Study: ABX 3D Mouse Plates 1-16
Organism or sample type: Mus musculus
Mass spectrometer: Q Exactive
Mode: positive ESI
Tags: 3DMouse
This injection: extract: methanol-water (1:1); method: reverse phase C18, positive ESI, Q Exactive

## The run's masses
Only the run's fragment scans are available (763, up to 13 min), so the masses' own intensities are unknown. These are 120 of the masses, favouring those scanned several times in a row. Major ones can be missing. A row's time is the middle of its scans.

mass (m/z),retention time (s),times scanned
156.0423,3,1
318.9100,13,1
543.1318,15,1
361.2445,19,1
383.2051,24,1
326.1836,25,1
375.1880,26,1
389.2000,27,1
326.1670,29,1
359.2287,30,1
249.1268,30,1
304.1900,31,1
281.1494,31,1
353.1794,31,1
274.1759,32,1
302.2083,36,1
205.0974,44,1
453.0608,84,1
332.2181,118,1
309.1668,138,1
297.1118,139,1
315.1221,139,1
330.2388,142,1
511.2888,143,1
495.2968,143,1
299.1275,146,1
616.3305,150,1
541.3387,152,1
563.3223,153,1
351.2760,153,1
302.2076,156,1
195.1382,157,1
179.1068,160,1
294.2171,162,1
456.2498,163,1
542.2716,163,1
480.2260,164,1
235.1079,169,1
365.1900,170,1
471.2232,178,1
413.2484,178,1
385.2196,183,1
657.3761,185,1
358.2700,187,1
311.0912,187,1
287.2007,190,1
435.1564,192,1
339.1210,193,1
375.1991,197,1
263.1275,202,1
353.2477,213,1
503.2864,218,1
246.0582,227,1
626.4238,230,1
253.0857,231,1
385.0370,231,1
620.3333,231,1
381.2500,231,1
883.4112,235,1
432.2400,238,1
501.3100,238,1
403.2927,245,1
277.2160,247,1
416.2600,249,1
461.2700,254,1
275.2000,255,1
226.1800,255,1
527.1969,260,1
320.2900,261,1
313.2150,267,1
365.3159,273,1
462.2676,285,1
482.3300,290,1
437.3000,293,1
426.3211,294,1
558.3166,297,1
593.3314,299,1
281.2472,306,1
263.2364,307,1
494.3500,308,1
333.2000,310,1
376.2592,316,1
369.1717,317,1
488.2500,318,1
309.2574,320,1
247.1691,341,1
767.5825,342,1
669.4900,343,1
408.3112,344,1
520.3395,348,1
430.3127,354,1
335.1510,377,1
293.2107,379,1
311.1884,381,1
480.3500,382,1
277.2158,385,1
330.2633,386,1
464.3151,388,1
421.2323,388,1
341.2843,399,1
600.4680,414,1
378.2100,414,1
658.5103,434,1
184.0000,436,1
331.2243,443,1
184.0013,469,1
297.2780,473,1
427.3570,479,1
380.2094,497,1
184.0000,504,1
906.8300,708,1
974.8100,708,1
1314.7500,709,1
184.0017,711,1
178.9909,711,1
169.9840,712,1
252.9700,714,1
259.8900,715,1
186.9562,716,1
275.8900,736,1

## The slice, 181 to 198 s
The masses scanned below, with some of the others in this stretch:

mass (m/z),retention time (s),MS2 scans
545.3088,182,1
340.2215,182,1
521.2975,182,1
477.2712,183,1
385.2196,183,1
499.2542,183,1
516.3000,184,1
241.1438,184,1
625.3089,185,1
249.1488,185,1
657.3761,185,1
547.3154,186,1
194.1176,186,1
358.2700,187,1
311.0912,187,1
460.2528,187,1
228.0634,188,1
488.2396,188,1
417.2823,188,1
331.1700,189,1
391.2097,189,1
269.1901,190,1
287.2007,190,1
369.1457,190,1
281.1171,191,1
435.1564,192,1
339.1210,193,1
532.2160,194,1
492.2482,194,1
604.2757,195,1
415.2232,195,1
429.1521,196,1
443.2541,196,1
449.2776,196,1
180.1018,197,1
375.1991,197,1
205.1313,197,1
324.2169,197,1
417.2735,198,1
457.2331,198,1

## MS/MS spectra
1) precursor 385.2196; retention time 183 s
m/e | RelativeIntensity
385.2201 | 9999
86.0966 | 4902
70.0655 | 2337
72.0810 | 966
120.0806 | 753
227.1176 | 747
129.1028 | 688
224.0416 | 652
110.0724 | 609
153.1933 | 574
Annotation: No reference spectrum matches. Tentative formulas, best first: C16H29N6O5+ 0.13. Small ions: 129.1028 C6H13N2O+, 120.0806 C8H10N+, 86.0966 C5H12N+, 72.0810 C4H10N+, 70.0655 C4H8N+. Often a marker: 120.0806 (phenylalanine immonium), 86.0966 (leucine or isoleucine immonium), 70.0655 (proline immonium); isomers are possible.

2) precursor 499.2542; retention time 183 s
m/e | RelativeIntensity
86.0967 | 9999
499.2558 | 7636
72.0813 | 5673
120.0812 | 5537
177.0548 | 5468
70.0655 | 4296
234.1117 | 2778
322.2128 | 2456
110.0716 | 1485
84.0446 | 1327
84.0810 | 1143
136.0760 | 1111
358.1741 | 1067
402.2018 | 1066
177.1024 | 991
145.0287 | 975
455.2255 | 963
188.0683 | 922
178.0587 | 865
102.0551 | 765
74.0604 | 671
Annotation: Ion C24H36N4NaO6+, likely [M+Na]+ of C24H36N4O6; structure open. A better scan would help confirm this. (p = 0.85).
Structure candidates for C24H36N4O6 [M+Na]+, most likely first:
CCC(C)C(N)C(=O)NC(C(=O)NC(Cc1ccccc1)C(=O)N1CCCC1C(=O)O)C(C)O (in silico): 8%
CCC(C)C(NC(=O)C(N)C(C)O)C(=O)NC(Cc1ccccc1)C(=O)N1CCCC1C(=O)O (in silico): 3%
other: 89%
Annotated peaks:
499.2558 C24H36N4NaO6+ precursor
455.2255 C22H32N4NaO5+ (loss of C2H4O)
358.1741 C17H25N3NaO4+
322.2128 C17H28N3O3+
188.0683 C9H11NNaO2+
177.1024 C10H13N2O+
177.0548 C10H9O3+
145.0287 C9H5O2+
136.0760 C8H10NO+
120.0812 C8H10N+
110.0716 C5H8N3+
102.0551 C4H8NO2+
86.0967 C5H12N+
84.0810 C5H10N+
84.0446 C4H6NO+
74.0604 C3H8NO+
72.0813 C4H10N+
70.0655 C4H8N+

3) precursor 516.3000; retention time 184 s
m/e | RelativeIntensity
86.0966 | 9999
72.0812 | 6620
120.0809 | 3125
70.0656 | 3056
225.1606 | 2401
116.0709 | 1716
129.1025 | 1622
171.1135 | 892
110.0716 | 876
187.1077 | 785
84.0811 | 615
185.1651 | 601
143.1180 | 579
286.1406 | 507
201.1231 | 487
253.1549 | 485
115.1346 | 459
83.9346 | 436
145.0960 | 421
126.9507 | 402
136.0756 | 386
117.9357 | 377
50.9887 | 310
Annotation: Ion C23H42N5O8+, likely [M+H]+ of C23H41N5O8; structure open. (p = 0.88).
Annotated peaks:
286.1406 C12H20N3O5+
253.1549 C13H21N2O3+
225.1606 C12H21N2O2+
201.1231 C9H17N2O3+
187.1077 C8H15N2O3+
185.1651 C10H21N2O+
171.1135 C8H15N2O2+
143.1180 C7H15N2O+
129.1025 C6H13N2O+
120.0809 C8H10N+
116.0709 C5H10NO2+
110.0716 C5H8N3+
86.0966 C5H12N+
84.0811 C5H10N+
72.0812 C4H10N+
70.0656 C4H8N+

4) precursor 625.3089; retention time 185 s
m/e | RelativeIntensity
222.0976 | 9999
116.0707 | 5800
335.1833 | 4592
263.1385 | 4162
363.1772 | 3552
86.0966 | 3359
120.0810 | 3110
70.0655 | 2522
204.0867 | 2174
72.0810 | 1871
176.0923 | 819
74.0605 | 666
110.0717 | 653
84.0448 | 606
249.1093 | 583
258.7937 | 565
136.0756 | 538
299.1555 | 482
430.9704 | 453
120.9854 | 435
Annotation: Best ion formula, uncertain: C29H45N4O11+. (p = 0.68).
Annotated peaks:
363.1772 C15H27N2O8+
335.1833 C17H25N3O4+•
263.1385 C14H19N2O3+
249.1093 C9H17N2O6+
222.0976 C8H16NO6+
204.0867 C8H14NO5+
176.0923 C7H14NO4+
136.0756 C8H10NO+
120.0810 C8H10N+
116.0707 C5H10NO2+
110.0717 C5H8N3+
86.0966 C5H12N+
84.0448 C4H6NO+
74.0605 C3H8NO+
72.0810 C4H10N+
70.0655 C4H8N+

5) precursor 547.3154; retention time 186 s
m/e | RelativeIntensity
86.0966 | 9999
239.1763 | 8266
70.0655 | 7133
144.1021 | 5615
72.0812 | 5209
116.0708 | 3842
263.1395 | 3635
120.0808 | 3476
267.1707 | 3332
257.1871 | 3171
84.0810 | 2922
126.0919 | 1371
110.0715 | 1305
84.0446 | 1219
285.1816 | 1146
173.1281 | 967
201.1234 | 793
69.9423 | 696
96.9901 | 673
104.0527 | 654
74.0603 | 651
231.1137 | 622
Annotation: Best ion formula, uncertain: C27H41N6O6+. The selected precursor is its M+2 isotope peak. (p = 0.66)

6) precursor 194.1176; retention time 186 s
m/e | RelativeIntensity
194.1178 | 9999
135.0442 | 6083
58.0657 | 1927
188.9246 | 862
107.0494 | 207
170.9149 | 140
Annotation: Tentatively (4-carboxyphenyl)methyl-trimethylazanium, C[N+](C)(C)Cc1ccc(C(=O)O)cc1 (C11H16NO2, [M]+). (p = 0.56).
Structure candidates for C11H16NO2 [M]+, most likely first:
(4-carboxyphenyl)methyl-trimethylazanium, C[N+](C)(C)Cc1ccc(C(=O)O)cc1: 56%
(3-carboxyphenyl)methyl-trimethylazanium, C[N+](C)(C)Cc1cccc(C(=O)O)c1: 6%
other: 38%
Annotated peaks:
194.1178 C11H16NO2+ precursor
135.0442 C8H7O2+ (loss of C3H9N)
58.0657 C3H8N+

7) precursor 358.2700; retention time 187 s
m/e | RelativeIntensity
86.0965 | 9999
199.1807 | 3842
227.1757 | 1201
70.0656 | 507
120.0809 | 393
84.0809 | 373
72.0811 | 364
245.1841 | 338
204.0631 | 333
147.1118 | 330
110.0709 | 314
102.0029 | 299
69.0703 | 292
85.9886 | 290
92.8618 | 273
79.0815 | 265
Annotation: Ion C18H36N3O4+, likely [M+H]+ of C18H35N3O4; structure open. (p = 0.97).
Structure candidates for C18H35N3O4 [M+H]+, most likely first:
Leu-leu-leu, CC(C)CC(N)C(=O)NC(CC(C)C)C(=O)NC(CC(C)C)C(=O)O: 15%
Ile-Ile-Ile, CCC(C)C(N)C(=O)NC(C(=O)NC(C(=O)O)C(C)CC)C(C)CC: 4%
other: 81%
Annotated peaks:
227.1757 C12H23N2O2+
199.1807 C11H23N2O+
86.0965 C5H12N+
70.0656 C4H8N+

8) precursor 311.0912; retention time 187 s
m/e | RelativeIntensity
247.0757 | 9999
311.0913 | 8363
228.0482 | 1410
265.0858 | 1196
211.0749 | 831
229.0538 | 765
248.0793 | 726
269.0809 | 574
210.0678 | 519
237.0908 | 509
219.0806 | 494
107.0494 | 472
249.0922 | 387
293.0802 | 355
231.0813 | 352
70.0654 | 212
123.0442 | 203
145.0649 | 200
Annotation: Ion C18H15O5+, likely [M+H]+ of C18H14O5; structure open. (p = 0.87).
Annotated peaks:
311.0913 C18H15O5+ precursor
269.0809 C16H13O4+ (loss of C2H2O)
265.0858 C17H13O3+ (loss of CH2O2)
247.0757 C17H11O2+ (loss of CH2O2 + H2O)
237.0908 C16H13O2+ (loss of C2H2O3)
219.0806 C16H11O+ (loss of C2H4O4)
211.0749 C14H11O2+
107.0494 C7H7O+

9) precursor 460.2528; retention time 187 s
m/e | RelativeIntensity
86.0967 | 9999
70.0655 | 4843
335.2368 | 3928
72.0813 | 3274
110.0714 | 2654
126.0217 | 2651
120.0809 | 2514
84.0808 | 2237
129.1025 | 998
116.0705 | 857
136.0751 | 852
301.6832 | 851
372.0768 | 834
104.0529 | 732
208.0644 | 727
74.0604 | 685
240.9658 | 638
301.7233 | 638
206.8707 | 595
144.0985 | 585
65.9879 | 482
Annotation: Best ion formula, uncertain: C23H34N5O5+. Possibly formed in the source. (p = 0.86).
Annotated peaks:
335.2368 C22H29N3+•
136.0751 C8H10NO+
129.1025 C6H13N2O+
120.0809 C8H10N+
116.0705 C5H10NO2+
110.0714 C5H8N3+
86.0967 C5H12N+
84.0808 C5H10N+
74.0604 C3H8NO+
72.0813 C4H10N+
70.0655 C4H8N+

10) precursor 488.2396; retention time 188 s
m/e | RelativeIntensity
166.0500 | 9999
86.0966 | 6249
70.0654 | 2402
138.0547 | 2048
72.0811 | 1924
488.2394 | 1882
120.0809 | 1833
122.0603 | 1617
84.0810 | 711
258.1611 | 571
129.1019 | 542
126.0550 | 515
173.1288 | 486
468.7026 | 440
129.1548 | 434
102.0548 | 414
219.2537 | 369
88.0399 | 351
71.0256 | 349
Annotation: Best ion formula, uncertain: C25H34N3O7+. This ion alone may not settle the call. (p = 0.59).
Annotated peaks:
488.2394 C25H34N3O7+ precursor
258.1611 C15H20N3O+
173.1288 C8H17N2O2+
166.0500 C8H8NO3+
138.0547 C7H8NO2+
129.1019 C6H13N2O+
126.0550 C6H8NO2+
122.0603 C7H8NO+
120.0809 C8H10N+
102.0548 C4H8NO2+
86.0966 C5H12N+
84.0810 C5H10N+
72.0811 C4H10N+
70.0654 C4H8N+

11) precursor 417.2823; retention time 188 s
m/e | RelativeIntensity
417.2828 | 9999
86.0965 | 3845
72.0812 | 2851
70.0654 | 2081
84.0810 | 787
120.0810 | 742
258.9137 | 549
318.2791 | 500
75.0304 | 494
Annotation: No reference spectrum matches. No formula scored well. Small ions: 120.0810 C8H10N+, 86.0965 C5H12N+, 84.0810 C5H10N+, 72.0812 C4H10N+, 70.0654 C4H8N+. Often a marker: 120.0810 (phenylalanine immonium), 86.0965 (leucine or isoleucine immonium), 84.0810 (lysine or pipecolate immonium); isomers are possible.

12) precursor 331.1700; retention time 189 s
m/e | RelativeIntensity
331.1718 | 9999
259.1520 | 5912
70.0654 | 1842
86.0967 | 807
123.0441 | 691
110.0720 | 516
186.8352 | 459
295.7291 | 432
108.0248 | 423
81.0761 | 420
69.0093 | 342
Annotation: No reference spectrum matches. No formula scored well. Small ions: 123.0441 C7H7O2+, 86.0967 C5H12N+, 70.0654 C4H8N+. Often a marker: 70.0654 (proline immonium); isomers are possible.

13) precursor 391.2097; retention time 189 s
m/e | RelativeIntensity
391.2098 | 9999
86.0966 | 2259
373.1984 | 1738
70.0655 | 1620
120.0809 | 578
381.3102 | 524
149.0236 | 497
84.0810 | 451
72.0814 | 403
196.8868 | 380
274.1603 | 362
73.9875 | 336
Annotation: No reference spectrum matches. No formula scored well. Small ions: 120.0809 C8H10N+, 86.0966 C5H12N+, 84.0810 C5H10N+, 72.0814 C4H10N+, 70.0655 C4H8N+. Often a marker: 120.0809 (phenylalanine immonium), 86.0966 (leucine or isoleucine immonium), 84.0810 (lysine or pipecolate immonium); isomers are possible.

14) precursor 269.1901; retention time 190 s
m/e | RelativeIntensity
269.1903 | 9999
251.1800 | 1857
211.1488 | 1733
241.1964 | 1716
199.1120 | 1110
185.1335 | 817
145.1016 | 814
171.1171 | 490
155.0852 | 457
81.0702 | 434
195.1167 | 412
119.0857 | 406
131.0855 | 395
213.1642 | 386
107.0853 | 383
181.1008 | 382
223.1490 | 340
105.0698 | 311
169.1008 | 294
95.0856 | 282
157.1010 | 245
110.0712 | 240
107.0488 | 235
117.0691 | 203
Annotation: Ion formula C19H25O+; adduct and structure open. (p = 1.00).
Annotated peaks:
269.1903 C19H25O+ precursor
251.1800 C19H23+ (loss of H2O)
223.1490 C17H19+ (loss of C2H6O)
213.1642 C16H21+ (loss of C3H4O)
211.1488 C16H19+ (loss of C3H6O)
199.1120 C14H15O+ (loss of C5H10)
195.1167 C15H15+ (loss of C4H10O)
185.1335 C14H17+ (loss of C5H8O)
181.1008 C14H13+ (loss of C5H12O)
171.1171 C13H15+ (loss of C6H10O)
169.1008 C13H13+
157.1010 C12H13+
155.0852 C12H11+
145.1016 C11H13+
131.0855 C10H11+
119.0857 C9H11+
117.0691 C9H9+
107.0853 C8H11+
107.0488 C7H7O+
105.0698 C8H9+
95.0856 C7H11+
81.0702 C6H9+

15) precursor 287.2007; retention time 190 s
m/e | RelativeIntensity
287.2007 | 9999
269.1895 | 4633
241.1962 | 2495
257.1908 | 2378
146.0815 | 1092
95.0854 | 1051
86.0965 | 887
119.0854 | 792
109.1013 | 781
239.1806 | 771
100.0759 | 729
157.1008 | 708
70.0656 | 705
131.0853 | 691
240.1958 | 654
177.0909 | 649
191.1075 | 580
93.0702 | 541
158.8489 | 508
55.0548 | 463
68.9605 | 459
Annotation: Formula only (level 4): ion C19H27O2+; adduct uncertain.
Annotated peaks:
287.2007 C19H27O2+ precursor
269.1895 C19H25O+ (loss of H2O)
257.1908 C18H25O+ (loss of CH2O)
241.1962 C18H25+ (loss of CH2O2)
239.1806 C18H23+ (loss of CH4O2)
191.1075 C12H15O2+ (loss of C7H12)
177.0909 C11H13O2+
157.1008 C12H13+
131.0853 C10H11+
119.0854 C9H11+
109.1013 C8H13+
95.0854 C7H11+
93.0702 C7H9+
55.0548 C4H7+

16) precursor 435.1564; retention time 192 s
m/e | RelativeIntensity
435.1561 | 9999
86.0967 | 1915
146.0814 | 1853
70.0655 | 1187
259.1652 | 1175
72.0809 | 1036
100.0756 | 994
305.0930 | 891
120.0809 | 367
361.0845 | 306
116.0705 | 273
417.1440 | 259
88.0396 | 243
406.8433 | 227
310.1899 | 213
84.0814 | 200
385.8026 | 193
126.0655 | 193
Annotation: Ion C19H28N2NaO6S+, likely [M+Na]+ of C19H28N2O6S; structure open. A better scan would help confirm this. (p = 0.82).
Structure candidates for C19H28N2O6S [M+Na]+, most likely first:
CC(C)(CO)C(O)C(=O)NCCC(=O)NCCSC(=O)C(O)c1ccccc1 (in silico): 13%
CC(C)(CO)C(O)C(=O)NCCC(=O)NCCSC(=O)Cc1ccc(O)cc1 (in silico): 4%
other: 83%
Annotated peaks:
435.1561 C19H28N2NaO6S+ precursor
361.0845 C15H18N2NaO5S+ (loss of C4H10O)
310.1899 C16H26N2O4+•
305.0930 C13H18N2NaO3S+
259.1652 C12H23N2O4+
146.0814 C6H12NO3+
120.0809 C8H10N+
116.0705 C5H10NO2+
100.0756 C5H10NO+
88.0396 C3H6NO2+
86.0967 C5H12N+
84.0814 C5H10N+
72.0809 C4H10N+
70.0655 C4H8N+

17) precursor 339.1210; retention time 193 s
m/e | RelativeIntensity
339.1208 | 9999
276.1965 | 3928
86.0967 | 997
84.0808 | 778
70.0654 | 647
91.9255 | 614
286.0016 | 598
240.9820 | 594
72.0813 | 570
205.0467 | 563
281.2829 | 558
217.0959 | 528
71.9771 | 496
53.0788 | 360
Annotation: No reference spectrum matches. No formula scored well. Small ions: 86.0967 C5H12N+, 84.0808 C5H10N+, 72.0813 C4H10N+, 70.0654 C4H8N+. Often a marker: 86.0967 (leucine or isoleucine immonium), 84.0808 (lysine or pipecolate immonium), 70.0654 (proline immonium); isomers are possible.

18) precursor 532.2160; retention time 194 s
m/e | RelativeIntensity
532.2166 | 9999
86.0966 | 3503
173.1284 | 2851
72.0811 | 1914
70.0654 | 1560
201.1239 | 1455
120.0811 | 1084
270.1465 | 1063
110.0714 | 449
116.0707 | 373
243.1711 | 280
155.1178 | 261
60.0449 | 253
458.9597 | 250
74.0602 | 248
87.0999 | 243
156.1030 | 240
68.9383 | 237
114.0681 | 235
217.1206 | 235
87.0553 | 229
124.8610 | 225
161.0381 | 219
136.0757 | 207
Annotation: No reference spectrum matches. No formula scored well. Small ions: 155.1178 C8H15N2O+, 136.0757 C8H10NO+, 120.0811 C8H10N+, 116.0707 C5H10NO2+, 110.0714 C5H8N3+, 87.0553 C3H7N2O+, 86.0966 C5H12N+, 74.0602 C3H8NO+, 72.0811 C4H10N+, 70.0654 C4H8N+, 60.0449 C2H6NO+. Often a marker: 120.0811 (phenylalanine immonium), 86.0966 (leucine or isoleucine immonium), 70.0654 (proline immonium); isomers are possible.

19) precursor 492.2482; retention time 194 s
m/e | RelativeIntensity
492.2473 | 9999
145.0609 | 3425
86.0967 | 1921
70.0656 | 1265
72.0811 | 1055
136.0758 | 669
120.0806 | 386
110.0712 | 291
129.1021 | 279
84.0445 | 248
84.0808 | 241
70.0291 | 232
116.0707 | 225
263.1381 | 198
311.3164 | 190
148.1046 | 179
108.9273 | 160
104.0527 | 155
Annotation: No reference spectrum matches. Tentative formulas, best first: C28H34N3O5+ 0.08. Small ions: 145.0609 C5H9N2O3+, 136.0758 C8H10NO+, 129.1021 C6H13N2O+, 120.0806 C8H10N+, 116.0707 C5H10NO2+, 110.0712 C5H8N3+, 86.0967 C5H12N+, 84.0808 C5H10N+, 84.0445 C4H6NO+, 72.0811 C4H10N+, 70.0656 C4H8N+, 70.0291 C3H4NO+. Often a marker: 136.0758 (tyrosine immonium), 86.0967 (leucine or isoleucine immonium), 70.0656 (proline immonium); isomers are possible.

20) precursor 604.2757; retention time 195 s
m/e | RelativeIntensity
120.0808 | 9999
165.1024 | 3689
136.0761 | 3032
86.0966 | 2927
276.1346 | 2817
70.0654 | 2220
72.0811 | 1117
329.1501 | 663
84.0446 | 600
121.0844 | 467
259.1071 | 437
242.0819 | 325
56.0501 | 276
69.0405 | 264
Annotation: Ion C32H38N5O7+, likely [M+H]+ of C32H37N5O7; structure open. (p = 1.00).
Structure candidates for C32H37N5O7 [M+H]+, most likely first:
NC(=O)CCC(NC(=O)C(N)Cc1ccccc1)C(=O)NC(Cc1ccc(O)cc1)C(=O)NC(Cc1ccccc1)C(=O)O (in silico): 22%
other: 78%
Annotated peaks:
329.1501 C18H21N2O4+
276.1346 C14H18N3O3+
259.1071 C14H15N2O3+
165.1024 C9H13N2O+
136.0761 C8H10NO+
120.0808 C8H10N+
86.0966 C5H12N+
84.0446 C4H6NO+
72.0811 C4H10N+
70.0654 C4H8N+

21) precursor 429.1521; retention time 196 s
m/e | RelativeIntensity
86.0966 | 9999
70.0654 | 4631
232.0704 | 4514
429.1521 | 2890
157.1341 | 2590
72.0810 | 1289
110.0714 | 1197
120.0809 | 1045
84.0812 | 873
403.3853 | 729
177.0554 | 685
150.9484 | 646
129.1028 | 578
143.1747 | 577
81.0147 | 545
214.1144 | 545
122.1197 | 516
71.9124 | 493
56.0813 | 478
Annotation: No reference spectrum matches. Tentative formulas, best first: C19H21N6O6+ 0.14. Small ions: 157.1341 C8H17N2O+, 129.1028 C6H13N2O+, 120.0809 C8H10N+, 110.0714 C5H8N3+, 86.0966 C5H12N+, 84.0812 C5H10N+, 72.0810 C4H10N+, 70.0654 C4H8N+. Often a marker: 86.0966 (leucine or isoleucine immonium), 70.0654 (proline immonium); isomers are possible.

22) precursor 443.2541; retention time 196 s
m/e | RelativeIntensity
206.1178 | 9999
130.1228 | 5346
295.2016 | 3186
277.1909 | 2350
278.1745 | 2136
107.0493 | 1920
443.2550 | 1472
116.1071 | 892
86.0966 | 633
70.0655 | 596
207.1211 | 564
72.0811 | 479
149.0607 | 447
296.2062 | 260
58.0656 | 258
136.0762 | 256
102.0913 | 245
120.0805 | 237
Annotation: Ion C25H35N2O5+, likely [M+H]+ of C25H34N2O5; structure open. (p = 0.81).
Structure candidates for C25H34N2O5 [M+H]+, most likely first:
O=C(CCc1ccc(O)cc1)NCCCN(CCCCO)C(=O)CCc1ccc(O)cc1 (in silico): 18%
other: 82%
Annotated peaks:
443.2550 C25H35N2O5+ precursor
295.2016 C16H27N2O3+
278.1745 C16H24NO3+
277.1909 C16H25N2O2+
206.1178 C12H16NO2+
149.0607 C9H9O2+
130.1228 C7H16NO+
116.1071 C6H14NO+
107.0493 C7H7O+
86.0966 C5H12N+
72.0811 C4H10N+
70.0655 C4H8N+

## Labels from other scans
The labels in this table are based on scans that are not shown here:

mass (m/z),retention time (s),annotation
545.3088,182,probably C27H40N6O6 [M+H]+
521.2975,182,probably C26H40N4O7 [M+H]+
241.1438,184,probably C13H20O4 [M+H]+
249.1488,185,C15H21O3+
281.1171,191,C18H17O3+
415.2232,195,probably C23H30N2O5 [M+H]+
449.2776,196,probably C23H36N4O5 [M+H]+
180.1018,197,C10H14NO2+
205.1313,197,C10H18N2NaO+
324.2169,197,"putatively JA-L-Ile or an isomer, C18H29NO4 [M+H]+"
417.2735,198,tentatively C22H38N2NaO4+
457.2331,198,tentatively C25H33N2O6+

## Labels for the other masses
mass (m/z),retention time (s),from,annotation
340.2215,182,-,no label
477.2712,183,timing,probably [M+H]+ of the molecule that gives 499.2542 (C24H36N4O6)
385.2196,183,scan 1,no label
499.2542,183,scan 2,probably C24H36N4O6 [M+Na]+
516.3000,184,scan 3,probably C23H41N5O8 [M+H]+
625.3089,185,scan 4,tentatively C29H45N4O11+
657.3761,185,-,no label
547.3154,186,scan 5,perhaps an isotope peak of C27H41N6O6+
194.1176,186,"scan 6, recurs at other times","tentatively (4-carboxyphenyl)methyl-trimethylazanium, C11H16NO2 [M]+, usually a lab contaminant (perhaps background, or a peak's tail)"
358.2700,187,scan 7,probably C18H35N3O4 [M+H]+
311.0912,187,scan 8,probably C18H14O5 [M+H]+
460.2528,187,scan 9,tentatively C23H34N5O5+
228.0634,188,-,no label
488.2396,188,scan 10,tentatively C25H34N3O7+
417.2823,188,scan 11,no label
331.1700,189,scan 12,no label
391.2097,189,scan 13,no label
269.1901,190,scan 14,C19H25O+
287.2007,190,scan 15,C19H27O2+
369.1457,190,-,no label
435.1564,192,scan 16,probably C19H28N2O6S [M+Na]+
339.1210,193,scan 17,no label
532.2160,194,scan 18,no label
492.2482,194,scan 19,no label
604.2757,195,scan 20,probably C32H37N5O7 [M+H]+
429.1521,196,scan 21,no label
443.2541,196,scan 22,probably C25H34N2O5 [M+H]+
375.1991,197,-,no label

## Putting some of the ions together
- At 183 s, 2 masses probably come from one molecule, C24H36N4O6: 499.2542 [M+Na]+ and 477.2712 [M+H]+.